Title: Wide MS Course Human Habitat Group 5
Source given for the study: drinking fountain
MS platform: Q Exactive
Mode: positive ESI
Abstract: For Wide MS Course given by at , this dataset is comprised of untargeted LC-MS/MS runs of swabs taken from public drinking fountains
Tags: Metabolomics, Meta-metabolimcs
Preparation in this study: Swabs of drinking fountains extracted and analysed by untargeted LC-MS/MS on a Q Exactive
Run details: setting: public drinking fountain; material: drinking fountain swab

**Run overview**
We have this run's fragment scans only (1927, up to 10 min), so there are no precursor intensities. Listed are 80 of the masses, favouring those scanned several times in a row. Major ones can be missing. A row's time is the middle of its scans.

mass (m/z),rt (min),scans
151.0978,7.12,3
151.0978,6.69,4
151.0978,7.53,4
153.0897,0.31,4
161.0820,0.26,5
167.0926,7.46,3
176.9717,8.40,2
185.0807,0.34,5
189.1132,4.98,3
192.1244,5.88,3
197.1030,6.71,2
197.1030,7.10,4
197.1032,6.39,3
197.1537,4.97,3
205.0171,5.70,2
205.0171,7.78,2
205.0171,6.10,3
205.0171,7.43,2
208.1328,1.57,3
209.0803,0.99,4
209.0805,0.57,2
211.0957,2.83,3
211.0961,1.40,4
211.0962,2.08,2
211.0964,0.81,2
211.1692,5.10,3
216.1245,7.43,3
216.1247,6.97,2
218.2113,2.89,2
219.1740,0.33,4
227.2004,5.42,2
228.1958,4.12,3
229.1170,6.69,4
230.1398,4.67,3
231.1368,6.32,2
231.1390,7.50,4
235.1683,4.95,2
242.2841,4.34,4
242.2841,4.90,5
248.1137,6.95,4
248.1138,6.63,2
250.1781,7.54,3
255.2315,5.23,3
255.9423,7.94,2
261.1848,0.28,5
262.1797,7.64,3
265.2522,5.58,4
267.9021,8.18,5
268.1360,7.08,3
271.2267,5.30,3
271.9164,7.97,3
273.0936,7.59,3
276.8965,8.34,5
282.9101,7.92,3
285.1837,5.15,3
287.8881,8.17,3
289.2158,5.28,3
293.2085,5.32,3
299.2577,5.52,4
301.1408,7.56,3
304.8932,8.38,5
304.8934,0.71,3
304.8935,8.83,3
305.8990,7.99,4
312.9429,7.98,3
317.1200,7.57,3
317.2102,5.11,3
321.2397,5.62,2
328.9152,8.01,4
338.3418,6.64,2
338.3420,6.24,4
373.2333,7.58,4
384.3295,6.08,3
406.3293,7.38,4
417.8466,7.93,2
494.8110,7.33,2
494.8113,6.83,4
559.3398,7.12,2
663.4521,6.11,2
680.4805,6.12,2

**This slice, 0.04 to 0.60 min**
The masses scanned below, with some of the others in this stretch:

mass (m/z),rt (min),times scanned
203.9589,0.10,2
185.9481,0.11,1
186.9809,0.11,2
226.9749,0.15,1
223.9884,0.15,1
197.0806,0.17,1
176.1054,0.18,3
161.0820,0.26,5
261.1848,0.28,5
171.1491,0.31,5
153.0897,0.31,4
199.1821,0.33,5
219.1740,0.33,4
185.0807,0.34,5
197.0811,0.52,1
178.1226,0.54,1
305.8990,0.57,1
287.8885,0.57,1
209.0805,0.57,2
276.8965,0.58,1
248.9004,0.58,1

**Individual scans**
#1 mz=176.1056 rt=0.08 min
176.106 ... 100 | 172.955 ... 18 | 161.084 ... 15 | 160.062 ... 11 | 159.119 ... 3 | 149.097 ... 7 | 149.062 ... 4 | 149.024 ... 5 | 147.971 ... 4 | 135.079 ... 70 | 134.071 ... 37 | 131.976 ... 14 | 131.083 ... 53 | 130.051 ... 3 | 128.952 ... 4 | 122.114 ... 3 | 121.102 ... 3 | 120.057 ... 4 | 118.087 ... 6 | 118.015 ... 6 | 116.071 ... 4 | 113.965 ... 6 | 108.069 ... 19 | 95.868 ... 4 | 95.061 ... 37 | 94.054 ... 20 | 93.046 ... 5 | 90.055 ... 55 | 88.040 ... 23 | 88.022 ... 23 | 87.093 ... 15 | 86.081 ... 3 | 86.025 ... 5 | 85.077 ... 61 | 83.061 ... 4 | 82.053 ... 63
Low-mass fragments fit 134.071 C7H8N3+, 118.087 C5H12NO2+, 83.061 C4H7N2+. Formula: undetermined. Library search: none.

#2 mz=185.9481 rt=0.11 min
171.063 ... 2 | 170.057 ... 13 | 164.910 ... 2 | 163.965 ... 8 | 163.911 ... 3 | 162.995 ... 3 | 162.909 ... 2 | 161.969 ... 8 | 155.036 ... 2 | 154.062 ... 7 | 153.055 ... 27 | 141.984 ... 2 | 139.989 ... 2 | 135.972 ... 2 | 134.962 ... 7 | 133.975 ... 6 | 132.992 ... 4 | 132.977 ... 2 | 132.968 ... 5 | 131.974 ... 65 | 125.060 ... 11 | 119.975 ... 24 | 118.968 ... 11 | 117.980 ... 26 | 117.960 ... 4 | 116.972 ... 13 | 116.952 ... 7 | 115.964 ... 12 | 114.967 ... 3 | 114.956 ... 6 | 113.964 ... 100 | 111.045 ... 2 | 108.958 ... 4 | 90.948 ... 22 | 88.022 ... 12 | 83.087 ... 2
Likely inorganic or metal-containing ion.

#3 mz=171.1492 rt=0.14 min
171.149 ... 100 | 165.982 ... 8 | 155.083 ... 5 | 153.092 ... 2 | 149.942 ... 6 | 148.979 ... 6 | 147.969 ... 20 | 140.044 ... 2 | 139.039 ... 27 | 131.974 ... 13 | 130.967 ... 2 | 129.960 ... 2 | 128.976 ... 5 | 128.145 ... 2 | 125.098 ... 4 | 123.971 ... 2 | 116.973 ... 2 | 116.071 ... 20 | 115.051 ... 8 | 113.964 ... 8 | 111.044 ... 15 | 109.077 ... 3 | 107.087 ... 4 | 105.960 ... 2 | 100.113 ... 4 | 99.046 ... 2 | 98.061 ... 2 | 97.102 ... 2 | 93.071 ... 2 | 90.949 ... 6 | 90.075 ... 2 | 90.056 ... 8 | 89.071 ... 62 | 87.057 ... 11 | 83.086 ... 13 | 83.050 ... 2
Best ion formula, uncertain: C9H19N2O+.

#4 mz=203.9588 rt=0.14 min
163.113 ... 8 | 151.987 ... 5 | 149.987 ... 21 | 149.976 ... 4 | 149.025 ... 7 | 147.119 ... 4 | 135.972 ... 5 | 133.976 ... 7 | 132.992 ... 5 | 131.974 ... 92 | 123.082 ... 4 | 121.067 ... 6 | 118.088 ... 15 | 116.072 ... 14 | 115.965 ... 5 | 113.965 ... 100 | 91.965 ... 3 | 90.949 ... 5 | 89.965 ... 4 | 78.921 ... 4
Likely inorganic or metal-containing ion. A better scan would help confirm this.

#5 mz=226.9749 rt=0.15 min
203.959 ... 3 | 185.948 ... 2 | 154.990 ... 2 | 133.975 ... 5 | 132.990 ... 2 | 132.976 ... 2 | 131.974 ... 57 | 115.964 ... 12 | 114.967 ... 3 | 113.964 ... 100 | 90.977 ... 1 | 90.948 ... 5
Likely inorganic or metal-containing ion.

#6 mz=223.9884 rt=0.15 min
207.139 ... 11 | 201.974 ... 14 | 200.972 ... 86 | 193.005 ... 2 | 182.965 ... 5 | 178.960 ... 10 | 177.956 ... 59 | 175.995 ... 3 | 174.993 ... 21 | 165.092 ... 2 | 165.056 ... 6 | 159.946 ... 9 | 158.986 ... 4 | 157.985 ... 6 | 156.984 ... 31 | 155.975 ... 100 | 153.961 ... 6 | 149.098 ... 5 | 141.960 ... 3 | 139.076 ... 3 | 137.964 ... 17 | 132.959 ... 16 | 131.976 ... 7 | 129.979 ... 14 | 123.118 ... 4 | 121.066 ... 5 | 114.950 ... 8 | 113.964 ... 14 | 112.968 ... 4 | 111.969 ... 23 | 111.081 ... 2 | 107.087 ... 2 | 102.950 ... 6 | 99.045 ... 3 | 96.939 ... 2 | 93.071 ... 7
Likely inorganic or metal-containing ion.

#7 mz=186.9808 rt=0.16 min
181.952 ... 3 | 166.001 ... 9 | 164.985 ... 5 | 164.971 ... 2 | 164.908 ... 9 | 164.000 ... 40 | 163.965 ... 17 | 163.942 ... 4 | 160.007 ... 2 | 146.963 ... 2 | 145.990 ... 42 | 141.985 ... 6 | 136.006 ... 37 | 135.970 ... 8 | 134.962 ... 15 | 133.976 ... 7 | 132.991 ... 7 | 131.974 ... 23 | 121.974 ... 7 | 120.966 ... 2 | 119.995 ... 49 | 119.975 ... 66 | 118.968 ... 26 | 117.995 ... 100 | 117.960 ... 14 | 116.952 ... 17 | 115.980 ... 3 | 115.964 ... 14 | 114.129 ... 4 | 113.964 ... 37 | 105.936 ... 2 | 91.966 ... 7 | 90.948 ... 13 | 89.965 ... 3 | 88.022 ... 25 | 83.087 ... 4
Likely inorganic or metal-containing ion. A better scan would help confirm this.

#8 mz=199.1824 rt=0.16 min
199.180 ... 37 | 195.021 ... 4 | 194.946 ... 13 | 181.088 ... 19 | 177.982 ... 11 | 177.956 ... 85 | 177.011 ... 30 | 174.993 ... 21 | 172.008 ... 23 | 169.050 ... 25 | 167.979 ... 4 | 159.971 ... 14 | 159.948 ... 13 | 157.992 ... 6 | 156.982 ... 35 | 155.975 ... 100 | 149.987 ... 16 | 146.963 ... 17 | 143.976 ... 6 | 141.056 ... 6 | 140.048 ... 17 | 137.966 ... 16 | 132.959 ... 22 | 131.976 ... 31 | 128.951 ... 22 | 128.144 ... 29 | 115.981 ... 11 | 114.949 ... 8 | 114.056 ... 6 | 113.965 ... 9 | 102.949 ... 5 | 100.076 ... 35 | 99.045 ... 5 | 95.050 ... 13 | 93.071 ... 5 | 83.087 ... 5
Low-mass fragments fit 128.144 C8H18N+, 100.076 C5H10NO+. Formula: undetermined. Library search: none.

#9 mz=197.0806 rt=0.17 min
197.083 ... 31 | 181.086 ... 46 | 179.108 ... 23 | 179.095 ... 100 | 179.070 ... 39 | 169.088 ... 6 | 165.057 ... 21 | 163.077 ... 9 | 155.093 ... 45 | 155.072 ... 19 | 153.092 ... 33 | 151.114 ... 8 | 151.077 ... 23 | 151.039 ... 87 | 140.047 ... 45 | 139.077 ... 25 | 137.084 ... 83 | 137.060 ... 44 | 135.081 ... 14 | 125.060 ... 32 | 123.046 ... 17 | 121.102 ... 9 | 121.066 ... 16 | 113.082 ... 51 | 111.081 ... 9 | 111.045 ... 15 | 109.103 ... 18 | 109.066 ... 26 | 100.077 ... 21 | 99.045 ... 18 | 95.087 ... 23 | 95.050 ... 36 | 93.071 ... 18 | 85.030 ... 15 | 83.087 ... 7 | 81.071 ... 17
Losses from the precursor: H2O to 179.070, CO2 to 153.092, C2H6O to 151.039, C2H4O2 to 137.060. Ion C10H13O4+, likely [M+H]+ of C10H12O4; structure open.

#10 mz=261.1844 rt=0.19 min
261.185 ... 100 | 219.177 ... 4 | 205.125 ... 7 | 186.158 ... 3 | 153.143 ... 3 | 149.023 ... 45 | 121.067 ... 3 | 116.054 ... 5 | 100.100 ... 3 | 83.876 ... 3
Best ion formula, uncertain: C17H25O2+. A better scan would help confirm this.

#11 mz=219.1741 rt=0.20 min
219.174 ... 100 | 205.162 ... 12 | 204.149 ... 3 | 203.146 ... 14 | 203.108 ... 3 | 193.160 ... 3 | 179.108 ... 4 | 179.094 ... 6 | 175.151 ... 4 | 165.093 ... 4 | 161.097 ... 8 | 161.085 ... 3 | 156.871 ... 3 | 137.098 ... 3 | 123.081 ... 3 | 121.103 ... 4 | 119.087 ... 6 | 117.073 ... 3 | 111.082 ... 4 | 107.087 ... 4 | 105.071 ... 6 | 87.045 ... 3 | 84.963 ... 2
Best ion formula, uncertain: C15H23O+.

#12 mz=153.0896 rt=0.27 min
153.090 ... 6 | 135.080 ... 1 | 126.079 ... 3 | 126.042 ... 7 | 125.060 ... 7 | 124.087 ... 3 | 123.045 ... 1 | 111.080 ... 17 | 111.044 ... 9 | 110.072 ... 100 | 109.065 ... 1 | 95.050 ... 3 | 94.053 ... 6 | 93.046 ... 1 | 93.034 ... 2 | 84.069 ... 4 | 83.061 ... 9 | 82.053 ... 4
Losses from the precursor: C2H2O to 111.080. Ion C9H13O2+, likely [M+H]+ of C9H12O2; structure open.

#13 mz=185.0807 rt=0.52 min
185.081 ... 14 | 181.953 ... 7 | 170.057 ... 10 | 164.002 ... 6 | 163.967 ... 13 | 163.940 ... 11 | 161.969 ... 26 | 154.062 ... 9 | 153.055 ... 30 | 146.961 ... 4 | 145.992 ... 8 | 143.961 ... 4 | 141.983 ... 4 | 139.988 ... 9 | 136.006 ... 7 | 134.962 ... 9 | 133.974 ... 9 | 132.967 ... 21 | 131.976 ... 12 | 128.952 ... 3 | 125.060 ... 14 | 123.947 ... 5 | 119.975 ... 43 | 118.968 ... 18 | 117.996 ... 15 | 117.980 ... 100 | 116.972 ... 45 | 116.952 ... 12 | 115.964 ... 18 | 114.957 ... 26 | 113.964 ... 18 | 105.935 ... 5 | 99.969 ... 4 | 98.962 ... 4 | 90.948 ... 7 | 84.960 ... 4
Losses from the precursor: CH4O to 153.055, C2H4O2 to 125.060. Ion C9H13O4+, likely [M+H]+ of C9H12O4; structure open. Much of the strong signal is not assigned to this ion.

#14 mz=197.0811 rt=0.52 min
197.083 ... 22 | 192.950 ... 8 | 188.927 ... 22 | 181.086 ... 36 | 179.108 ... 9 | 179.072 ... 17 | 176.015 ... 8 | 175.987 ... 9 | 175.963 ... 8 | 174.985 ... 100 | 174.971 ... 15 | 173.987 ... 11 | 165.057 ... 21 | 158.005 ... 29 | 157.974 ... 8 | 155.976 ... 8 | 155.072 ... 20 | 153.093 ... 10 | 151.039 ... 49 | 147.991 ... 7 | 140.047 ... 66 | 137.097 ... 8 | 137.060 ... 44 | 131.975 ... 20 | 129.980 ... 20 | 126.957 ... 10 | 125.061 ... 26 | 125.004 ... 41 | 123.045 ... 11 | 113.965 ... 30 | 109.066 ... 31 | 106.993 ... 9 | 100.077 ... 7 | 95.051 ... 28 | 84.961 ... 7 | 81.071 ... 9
Losses from the precursor: CH4O to 165.057, C2H2O to 155.072, C2H6O to 151.039, C2H4O2 to 137.060. Composition C10H13O4+; not identified further. A better scan would help confirm this.

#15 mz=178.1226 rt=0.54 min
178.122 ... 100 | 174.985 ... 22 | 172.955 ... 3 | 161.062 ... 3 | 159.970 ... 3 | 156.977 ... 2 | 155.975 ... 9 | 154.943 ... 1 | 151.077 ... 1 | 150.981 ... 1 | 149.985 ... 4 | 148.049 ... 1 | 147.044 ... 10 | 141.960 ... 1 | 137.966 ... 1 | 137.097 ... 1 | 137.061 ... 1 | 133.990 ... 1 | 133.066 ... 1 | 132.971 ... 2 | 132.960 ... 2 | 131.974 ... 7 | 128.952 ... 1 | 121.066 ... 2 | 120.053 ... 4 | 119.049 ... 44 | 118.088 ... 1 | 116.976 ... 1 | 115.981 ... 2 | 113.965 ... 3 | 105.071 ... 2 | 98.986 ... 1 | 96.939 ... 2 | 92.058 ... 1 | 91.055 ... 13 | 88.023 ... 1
Losses from the precursor: C3H9N to 119.049. Best ion formula, uncertain: C11H16NO+.

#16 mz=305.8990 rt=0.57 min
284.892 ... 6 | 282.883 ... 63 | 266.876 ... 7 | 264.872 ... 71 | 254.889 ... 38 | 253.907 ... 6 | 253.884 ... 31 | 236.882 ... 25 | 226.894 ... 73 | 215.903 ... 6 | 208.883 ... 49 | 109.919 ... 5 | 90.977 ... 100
Likely inorganic or metal-containing ion.

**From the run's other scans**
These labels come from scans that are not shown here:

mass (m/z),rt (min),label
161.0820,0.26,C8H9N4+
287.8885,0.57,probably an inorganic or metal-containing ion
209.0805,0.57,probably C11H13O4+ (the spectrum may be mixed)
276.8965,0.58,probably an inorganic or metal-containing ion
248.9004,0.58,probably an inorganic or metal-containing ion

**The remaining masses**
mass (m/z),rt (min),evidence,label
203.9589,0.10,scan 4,probably an inorganic or metal-containing ion
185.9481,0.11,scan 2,probably an inorganic or metal-containing ion
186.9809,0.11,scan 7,probably an inorganic or metal-containing ion
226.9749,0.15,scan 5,probably an inorganic or metal-containing ion
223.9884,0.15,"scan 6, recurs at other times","probably an inorganic or metal-containing ion (perhaps background, or a peak's tail)"
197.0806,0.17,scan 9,probably C10H12O4 [M+H]+
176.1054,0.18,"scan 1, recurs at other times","unknown (perhaps background, or a peak's tail)"
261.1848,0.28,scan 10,tentatively C17H25O2+
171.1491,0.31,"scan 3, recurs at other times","tentatively C9H19N2O+ (perhaps background, or a peak's tail)"
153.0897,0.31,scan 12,probably C9H12O2 [M+H]+
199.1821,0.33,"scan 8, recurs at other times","unknown (perhaps background, or a peak's tail)"
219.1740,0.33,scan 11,tentatively C15H23O+
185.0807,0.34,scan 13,probably C9H12O4 [M+H]+ (the spectrum may be mixed)
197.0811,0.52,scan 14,probably C10H13O4+
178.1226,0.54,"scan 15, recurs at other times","tentatively C11H16NO+ (perhaps background, or a peak's tail)"
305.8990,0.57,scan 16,probably an inorganic or metal-containing ion